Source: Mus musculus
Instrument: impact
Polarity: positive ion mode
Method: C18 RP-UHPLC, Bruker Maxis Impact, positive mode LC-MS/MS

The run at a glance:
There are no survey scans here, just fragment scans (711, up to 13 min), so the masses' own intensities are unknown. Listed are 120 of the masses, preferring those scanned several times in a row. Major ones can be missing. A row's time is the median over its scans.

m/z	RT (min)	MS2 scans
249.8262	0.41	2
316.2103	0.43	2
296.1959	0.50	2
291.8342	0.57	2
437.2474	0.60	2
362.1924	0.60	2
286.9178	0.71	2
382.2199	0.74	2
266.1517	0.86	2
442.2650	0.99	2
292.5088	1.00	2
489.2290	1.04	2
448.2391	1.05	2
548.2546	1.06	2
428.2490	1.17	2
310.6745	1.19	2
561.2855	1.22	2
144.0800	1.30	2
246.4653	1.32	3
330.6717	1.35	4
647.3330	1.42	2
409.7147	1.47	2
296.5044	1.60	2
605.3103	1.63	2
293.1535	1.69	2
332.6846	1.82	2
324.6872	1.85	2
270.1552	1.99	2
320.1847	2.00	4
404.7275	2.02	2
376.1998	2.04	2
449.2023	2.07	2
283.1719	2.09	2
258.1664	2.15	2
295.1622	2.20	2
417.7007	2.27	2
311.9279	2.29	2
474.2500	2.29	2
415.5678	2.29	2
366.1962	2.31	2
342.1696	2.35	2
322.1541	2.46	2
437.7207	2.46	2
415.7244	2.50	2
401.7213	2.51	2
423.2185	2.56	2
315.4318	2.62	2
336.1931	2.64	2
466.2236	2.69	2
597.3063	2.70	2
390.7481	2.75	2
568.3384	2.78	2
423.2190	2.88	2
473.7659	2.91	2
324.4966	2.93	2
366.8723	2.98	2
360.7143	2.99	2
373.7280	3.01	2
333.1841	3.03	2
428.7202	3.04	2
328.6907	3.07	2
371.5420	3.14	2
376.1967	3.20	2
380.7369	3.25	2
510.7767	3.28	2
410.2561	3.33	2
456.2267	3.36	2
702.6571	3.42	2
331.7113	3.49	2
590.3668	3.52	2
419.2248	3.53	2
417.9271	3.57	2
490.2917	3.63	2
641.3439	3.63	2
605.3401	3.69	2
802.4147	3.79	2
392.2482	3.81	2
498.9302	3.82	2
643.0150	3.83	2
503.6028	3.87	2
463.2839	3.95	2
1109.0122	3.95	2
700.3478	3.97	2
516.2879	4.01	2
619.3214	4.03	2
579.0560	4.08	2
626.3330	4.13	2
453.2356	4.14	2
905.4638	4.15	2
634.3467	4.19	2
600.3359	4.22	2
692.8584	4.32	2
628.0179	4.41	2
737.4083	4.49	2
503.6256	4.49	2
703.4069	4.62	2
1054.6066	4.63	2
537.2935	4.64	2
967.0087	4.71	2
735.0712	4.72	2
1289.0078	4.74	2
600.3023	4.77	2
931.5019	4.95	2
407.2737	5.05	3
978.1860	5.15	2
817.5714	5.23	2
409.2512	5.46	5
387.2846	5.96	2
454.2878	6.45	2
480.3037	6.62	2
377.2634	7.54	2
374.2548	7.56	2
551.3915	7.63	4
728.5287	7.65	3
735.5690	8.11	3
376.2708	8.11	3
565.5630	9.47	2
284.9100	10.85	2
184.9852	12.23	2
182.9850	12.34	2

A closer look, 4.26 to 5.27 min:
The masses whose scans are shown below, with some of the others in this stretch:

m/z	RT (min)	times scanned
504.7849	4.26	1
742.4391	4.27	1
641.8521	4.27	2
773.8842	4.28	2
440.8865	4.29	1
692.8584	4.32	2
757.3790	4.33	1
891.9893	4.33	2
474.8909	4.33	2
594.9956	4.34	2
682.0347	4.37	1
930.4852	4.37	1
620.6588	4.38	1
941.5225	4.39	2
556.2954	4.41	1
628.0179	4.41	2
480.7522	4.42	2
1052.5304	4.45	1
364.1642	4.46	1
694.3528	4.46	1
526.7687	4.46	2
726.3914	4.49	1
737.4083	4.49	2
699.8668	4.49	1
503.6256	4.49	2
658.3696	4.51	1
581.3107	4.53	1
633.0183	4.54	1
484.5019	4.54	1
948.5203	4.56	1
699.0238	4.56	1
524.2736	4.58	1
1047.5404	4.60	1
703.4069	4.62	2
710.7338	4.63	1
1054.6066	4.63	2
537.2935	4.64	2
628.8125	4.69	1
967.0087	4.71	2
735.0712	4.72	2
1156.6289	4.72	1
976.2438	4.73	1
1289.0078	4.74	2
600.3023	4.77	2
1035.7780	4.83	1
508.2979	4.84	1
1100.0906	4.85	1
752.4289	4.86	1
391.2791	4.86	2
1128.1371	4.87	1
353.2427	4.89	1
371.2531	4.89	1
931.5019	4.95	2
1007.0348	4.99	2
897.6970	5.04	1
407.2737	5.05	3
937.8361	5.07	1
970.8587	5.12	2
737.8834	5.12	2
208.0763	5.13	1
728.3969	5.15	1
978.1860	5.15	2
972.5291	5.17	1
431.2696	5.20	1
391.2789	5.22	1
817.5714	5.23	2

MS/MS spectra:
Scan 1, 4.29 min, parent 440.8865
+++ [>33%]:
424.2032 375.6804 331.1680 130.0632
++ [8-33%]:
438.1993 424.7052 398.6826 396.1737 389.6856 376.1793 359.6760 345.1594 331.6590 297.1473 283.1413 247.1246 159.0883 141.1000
No formula scored well. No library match.

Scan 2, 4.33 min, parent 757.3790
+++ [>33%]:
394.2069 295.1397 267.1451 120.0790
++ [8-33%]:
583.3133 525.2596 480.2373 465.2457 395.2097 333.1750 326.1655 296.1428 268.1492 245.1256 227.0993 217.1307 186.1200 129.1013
No formula scored well. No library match.

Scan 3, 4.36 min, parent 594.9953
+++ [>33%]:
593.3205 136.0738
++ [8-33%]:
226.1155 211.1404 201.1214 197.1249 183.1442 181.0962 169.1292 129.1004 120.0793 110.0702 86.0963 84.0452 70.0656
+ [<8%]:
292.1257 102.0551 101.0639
Small ions: 102.0551 C4H8NO2+, 86.0963 C5H12N+, 84.0452 C4H6NO+, 70.0656 C4H8N+. Often a marker: 86.0963 (leucine or isoleucine immonium); isomers are possible. No formula scored well. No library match.

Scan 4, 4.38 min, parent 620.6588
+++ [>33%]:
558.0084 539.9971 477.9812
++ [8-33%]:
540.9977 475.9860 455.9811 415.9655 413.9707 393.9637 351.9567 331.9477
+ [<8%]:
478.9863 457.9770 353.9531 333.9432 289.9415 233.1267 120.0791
Reads as inorganic or metal-containing ion.

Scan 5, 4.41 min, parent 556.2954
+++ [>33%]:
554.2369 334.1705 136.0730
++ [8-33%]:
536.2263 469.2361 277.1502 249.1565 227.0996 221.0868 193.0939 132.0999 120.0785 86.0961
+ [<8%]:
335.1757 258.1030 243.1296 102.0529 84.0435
Ion formula probably C26H47NNaO8S+. Another ion of the same compound would help confirm this.
Peak assignments: m/z 86.0961 C5H12N+; m/z 102.0529 C4H8NO2+; m/z 132.0999 C6H14NO2+; m/z 136.0730 C6H11NNaO+; m/z 334.1705 C15H28NO5S+

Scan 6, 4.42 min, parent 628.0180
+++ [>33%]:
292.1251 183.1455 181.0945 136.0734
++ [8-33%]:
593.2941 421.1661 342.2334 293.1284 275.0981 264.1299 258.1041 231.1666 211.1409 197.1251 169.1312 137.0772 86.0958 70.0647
Small ions: 86.0958 C5H12N+, 70.0647 C4H8N+. Often a marker: 86.0958 (leucine or isoleucine immonium), 70.0647 (proline immonium); isomers are possible. No formula scored well. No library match.

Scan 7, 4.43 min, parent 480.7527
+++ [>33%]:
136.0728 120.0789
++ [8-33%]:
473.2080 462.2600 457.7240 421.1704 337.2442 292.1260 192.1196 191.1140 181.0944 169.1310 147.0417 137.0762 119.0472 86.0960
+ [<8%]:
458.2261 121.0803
Small ions: 86.0960 C5H12N+. Often a marker: 86.0960 (leucine or isoleucine immonium); isomers are possible. No formula scored well. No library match.

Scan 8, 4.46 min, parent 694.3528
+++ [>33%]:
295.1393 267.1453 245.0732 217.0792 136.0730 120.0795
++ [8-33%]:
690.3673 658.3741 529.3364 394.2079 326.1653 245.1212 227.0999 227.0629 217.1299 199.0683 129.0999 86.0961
Neutral losses: HCl to 658.3741. Small ions: 86.0961 C5H12N+. Often a marker: 86.0961 (leucine or isoleucine immonium); isomers are possible. No formula scored well. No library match.

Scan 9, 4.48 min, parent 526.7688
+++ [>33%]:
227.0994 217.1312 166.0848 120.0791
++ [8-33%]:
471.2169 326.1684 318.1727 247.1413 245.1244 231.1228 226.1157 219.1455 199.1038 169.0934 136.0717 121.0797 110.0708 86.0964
Small ions: 86.0964 C5H12N+. No formula scored well. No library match.

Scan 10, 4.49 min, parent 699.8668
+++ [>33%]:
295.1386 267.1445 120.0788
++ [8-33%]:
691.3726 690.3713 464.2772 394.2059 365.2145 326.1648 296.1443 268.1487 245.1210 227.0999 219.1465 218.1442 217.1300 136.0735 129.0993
No formula scored well. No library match.

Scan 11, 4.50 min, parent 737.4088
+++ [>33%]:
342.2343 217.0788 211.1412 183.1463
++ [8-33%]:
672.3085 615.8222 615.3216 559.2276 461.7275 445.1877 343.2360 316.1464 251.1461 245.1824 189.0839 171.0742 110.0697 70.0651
Small ions: 70.0651 C4H8N+. Often a marker: 70.0651 (proline immonium); isomers are possible. No formula scored well. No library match.

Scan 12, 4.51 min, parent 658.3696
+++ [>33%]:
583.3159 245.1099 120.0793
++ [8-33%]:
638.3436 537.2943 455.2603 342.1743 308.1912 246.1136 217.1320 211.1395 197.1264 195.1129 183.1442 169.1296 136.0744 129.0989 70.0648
Small ions: 70.0648 C4H8N+. Often a marker: 70.0648 (proline immonium); isomers are possible. No formula scored well. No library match.

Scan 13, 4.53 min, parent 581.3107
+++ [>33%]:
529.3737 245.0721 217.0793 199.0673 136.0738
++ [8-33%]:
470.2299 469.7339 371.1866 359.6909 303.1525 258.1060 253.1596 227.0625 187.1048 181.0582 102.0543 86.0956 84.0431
Small ions: 102.0543 C4H8NO2+, 86.0956 C5H12N+. Often a marker: 86.0956 (leucine or isoleucine immonium); isomers are possible. No formula scored well. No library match.

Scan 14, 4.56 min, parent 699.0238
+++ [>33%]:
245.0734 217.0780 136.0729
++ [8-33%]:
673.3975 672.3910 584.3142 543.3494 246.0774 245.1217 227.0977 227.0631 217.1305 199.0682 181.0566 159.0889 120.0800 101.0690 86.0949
Small ions: 101.0690 C4H9N2O+, 86.0949 C5H12N+. Often a marker: 86.0949 (leucine or isoleucine immonium); isomers are possible. No formula scored well. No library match.

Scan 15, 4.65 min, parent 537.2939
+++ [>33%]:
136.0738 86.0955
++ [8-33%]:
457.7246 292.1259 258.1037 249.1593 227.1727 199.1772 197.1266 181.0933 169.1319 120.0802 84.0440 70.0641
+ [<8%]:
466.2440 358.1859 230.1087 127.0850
Small ions: 86.0955 C5H12N+, 70.0641 C4H8N+. Often a marker: 86.0955 (leucine or isoleucine immonium); isomers are possible. No formula scored well. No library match.

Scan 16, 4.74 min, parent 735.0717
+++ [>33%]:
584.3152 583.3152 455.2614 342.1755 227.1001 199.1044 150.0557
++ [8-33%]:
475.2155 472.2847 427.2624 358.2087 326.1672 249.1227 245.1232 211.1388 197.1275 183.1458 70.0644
Small ions: 70.0644 C4H8N+. Often a marker: 70.0644 (proline immonium); isomers are possible. No formula scored well. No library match.

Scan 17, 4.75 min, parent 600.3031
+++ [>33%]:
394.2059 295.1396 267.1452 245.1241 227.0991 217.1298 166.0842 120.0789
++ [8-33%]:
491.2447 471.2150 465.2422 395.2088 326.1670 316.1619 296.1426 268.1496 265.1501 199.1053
No formula scored well. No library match.

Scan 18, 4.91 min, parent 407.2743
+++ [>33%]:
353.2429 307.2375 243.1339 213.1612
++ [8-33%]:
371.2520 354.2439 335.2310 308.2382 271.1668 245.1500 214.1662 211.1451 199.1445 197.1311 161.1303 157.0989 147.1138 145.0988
[M+H]+ of C24H38O5; best candidate, uncertain: 3-alpha-7-beta-12-keto, CC(CCC(=O)O)C1CCC2C3C(O)CC4CC(O)CCC4(C)C3CC(=O)C12C.
Peak assignments: m/z 145.0988 C11H13+; m/z 157.0989 C12H13+; m/z 161.1303 C12H17+; m/z 197.1311 C15H17+; m/z 211.1451 C16H19+; m/z 213.1612 C16H21+; m/z 245.1500 C16H21O2+; m/z 307.2375 C23H31+; m/z 353.2429 C24H33O2+ (loss of 3 H2O)
Chance of each structure for C24H38O5 [M+H]+: 3-alpha-7-beta-12-keto, CC(CCC(=O)O)C1CCC2C3C(O)CC4CC(O)CCC4(C)C3CC(=O)C12C, p=0.67; CC(CCC(=O)O)C1CC(=O)C2C3CCC4CC(O)CCC4(C)C3CC(O)C12C, p=0.05; something else, p=0.28

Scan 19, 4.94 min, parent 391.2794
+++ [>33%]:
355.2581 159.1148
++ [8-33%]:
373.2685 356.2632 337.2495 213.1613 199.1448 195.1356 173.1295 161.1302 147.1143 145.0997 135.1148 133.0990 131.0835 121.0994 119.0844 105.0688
Composition C24H39O4+; not identified further. This scan alone may not settle the call.
Peak assignments: m/z 105.0688 C8H9+; m/z 119.0844 C9H11+; m/z 121.0994 C9H13+; m/z 131.0835 C10H11+; m/z 133.0990 C10H13+; m/z 135.1148 C10H15+; m/z 145.0997 C11H13+; m/z 159.1148 C12H15+; m/z 161.1302 C12H17+; m/z 195.1356 C12H19O2+; m/z 213.1613 C16H21+; m/z 337.2495 C24H33O+ (loss of 3 H2O); m/z 355.2581 C24H35O2+ (loss of 2 H2O); m/z 373.2685 C24H37O3+ (loss of H2O)
Chance of each structure: 3beta,6beta-Dihydroxychol-4-en-24-oic Acid, CC(CCC(=O)O)C1CCC2C3CC(O)C4=CC(O)CCC4(C)C3CCC12C as [M+H]+, p=0.08; 3beta,7beta-Dihydroxychol-5-en-24-oic Acid, CC(CCC(=O)O)C1CCC2C3C(O)C=C4CC(O)CCC4(C)C3CCC12C as [M+H]+, p=0.04; Muricholic acid, CC(CCC(=O)O)C1CCC2C3C(O)C(O)C4CC(O)CCC4(C)C3CCC12C as [M+H-H2O]+, p=0.04; something else, p=0.84

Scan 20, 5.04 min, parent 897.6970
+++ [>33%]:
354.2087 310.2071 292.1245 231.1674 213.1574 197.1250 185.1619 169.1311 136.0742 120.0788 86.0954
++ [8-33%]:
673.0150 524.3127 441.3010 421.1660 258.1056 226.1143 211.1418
Small ions: 86.0954 C5H12N+. Often a marker: 86.0954 (leucine or isoleucine immonium); isomers are possible. No formula scored well. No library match.

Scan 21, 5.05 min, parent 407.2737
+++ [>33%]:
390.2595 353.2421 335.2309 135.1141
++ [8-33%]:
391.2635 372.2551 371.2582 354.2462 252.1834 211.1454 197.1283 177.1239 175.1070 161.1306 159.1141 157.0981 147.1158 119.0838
Composition C24H39O5+; not identified further. This scan alone may not settle the call. Some main peaks are unassigned, so the spectrum may be mixed.

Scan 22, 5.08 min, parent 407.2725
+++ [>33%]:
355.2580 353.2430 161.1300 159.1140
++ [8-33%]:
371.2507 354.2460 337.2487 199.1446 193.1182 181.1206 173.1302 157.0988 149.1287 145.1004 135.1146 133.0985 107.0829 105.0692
Composition C24H39O5+; not identified further. This scan alone may not settle the call.

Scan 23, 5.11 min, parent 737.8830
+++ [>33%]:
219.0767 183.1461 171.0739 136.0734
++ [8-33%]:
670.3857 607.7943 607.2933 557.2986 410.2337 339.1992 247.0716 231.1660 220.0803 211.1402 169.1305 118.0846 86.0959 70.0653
Small ions: 118.0846 C5H12NO2+, 86.0959 C5H12N+, 70.0653 C4H8N+. Often a marker: 86.0959 (leucine or isoleucine immonium); isomers are possible. No formula scored well. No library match.

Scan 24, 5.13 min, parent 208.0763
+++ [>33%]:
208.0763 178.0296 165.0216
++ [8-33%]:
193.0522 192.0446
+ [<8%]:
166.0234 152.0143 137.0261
Composition C11H14NOS+; not identified further. This scan alone may not settle the call.

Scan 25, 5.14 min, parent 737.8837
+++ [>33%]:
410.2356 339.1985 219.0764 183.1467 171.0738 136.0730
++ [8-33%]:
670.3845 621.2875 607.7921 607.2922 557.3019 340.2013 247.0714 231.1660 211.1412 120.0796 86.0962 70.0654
Small ions: 86.0962 C5H12N+, 70.0654 C4H8N+. Often a marker: 86.0962 (leucine or isoleucine immonium); isomers are possible. No formula scored well. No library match.

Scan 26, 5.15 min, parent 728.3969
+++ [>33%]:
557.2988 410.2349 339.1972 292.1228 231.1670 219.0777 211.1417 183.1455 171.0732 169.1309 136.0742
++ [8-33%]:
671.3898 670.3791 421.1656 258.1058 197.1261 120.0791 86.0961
Small ions: 86.0961 C5H12N+. Often a marker: 86.0961 (leucine or isoleucine immonium); isomers are possible. No formula scored well. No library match.

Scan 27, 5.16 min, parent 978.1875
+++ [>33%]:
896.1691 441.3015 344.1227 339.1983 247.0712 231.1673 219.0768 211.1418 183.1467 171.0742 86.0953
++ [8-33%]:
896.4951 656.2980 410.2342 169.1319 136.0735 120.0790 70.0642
Small ions: 86.0953 C5H12N+, 70.0642 C4H8N+. Often a marker: 86.0953 (leucine or isoleucine immonium), 70.0642 (proline immonium); isomers are possible. No formula scored well. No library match.

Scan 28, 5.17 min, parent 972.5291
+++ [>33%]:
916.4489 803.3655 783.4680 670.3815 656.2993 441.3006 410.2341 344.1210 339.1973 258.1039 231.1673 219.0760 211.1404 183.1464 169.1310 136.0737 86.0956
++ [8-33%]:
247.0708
Small ions: 86.0956 C5H12N+. Often a marker: 86.0956 (leucine or isoleucine immonium); isomers are possible. No formula scored well. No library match.

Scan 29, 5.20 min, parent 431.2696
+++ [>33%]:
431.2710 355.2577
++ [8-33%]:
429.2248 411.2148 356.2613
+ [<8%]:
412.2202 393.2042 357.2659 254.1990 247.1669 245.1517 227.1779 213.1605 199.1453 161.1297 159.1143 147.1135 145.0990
Composition C24H40NaO5+; not identified further. This scan alone may not settle the call.

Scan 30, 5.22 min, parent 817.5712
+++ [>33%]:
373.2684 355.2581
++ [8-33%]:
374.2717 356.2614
Tentatively cholic acid, CC(CCC(=O)O)C1CCC2C3C(O)CC4CC(O)CCC4(C)C3CC(O)C12C or a related isomer (C24H40O5, [2M+H]+). Another ion of the same compound would help confirm this.
Peak assignments: m/z 355.2581 C24H35O2+; m/z 373.2684 C24H37O3+

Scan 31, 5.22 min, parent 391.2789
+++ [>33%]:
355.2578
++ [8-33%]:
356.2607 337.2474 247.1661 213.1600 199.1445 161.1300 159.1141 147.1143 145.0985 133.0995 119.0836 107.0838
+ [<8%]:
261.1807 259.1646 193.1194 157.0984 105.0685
Comes out with scan 30, and together they fit one molecule, C24H40O5, as [2M+H]+ there and [M+H-H2O]+ here. The ion is then C24H39O4+.
Peak assignments: m/z 105.0685 C8H9+; m/z 107.0838 C8H11+; m/z 119.0836 C9H11+; m/z 133.0995 C10H13+; m/z 161.1300 C12H17+; m/z 193.1194 C12H17O2+; m/z 247.1661 C16H23O2+; m/z 337.2474 C24H33O+ (loss of 3 H2O); m/z 355.2578 C24H35O2+ (loss of 2 H2O)
Chance of each structure: 3beta,6beta-Dihydroxychol-4-en-24-oic Acid, CC(CCC(=O)O)C1CCC2C3CC(O)C4=CC(O)CCC4(C)C3CCC12C as [M+H]+, p=0.08; 3beta,7beta-Dihydroxychol-5-en-24-oic Acid, CC(CCC(=O)O)C1CCC2C3C(O)C=C4CC(O)CCC4(C)C3CCC12C as [M+H]+, p=0.04; Muricholic acid, CC(CCC(=O)O)C1CCC2C3C(O)C(O)C4CC(O)CCC4(C)C3CCC12C as [M+H-H2O]+, p=0.04; something else, p=0.84

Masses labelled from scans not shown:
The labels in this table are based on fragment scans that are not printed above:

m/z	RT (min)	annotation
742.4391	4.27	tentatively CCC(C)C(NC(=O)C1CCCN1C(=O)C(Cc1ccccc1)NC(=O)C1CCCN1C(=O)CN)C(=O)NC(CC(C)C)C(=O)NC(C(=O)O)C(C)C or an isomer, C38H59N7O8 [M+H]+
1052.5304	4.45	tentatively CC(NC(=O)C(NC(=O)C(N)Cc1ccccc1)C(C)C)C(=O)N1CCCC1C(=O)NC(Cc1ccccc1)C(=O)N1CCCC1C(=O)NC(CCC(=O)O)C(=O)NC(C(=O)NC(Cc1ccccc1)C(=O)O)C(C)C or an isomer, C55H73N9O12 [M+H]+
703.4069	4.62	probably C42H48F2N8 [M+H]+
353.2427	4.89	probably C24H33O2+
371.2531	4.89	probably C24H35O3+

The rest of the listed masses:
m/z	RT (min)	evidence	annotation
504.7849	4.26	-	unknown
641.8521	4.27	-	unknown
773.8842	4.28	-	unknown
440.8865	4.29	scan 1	unknown
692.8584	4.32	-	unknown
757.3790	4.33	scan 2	unknown
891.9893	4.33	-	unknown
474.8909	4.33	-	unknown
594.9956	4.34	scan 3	unknown
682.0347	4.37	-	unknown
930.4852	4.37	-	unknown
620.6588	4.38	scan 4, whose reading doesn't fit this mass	unknown
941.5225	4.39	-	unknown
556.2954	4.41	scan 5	tentatively C26H47NNaO8S+
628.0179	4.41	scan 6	unknown
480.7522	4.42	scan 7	unknown
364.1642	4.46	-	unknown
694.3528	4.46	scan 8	unknown
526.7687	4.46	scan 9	unknown
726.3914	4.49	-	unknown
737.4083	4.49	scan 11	unknown
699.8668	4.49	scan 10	unknown
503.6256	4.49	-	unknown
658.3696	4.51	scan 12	unknown
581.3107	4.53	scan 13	unknown
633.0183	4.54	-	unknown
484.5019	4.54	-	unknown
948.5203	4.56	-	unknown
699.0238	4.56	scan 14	unknown
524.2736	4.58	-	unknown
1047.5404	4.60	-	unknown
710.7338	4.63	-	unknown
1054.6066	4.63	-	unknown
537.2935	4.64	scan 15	unknown
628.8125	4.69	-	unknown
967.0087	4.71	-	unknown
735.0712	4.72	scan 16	unknown
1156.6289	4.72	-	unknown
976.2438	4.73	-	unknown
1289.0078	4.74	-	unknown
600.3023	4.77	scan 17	unknown
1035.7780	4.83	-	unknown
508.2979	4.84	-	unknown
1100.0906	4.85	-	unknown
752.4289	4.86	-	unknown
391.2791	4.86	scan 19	probably C24H39O4+
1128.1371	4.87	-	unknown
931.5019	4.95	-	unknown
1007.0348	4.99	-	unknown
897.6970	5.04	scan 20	unknown
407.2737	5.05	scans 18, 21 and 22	tentatively 3-alpha-7-beta-12-keto, C24H38O5 [M+H]+
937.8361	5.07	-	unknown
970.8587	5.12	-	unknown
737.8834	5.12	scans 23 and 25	unknown
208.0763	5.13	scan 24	probably C11H14NOS+
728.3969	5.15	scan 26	unknown
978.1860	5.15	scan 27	unknown
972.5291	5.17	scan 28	unknown
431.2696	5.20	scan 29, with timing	probably [M+Na]+ of the molecule that gives 817.5714 (tentatively cholic acid or an isomer)
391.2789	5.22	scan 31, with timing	probably [M+H-H2O]+ of the molecule that gives 817.5714 (tentatively cholic acid or an isomer)
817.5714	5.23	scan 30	tentatively cholic acid or an isomer, C24H40O5 [2M+H]+

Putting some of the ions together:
- At 5.23 min, 3 masses probably come from one molecule, tentatively cholic acid or an isomer (C24H40O5): 817.5714 [2M+H]+, 431.2696 [M+Na]+ and 391.2789 [M+H-H2O]+.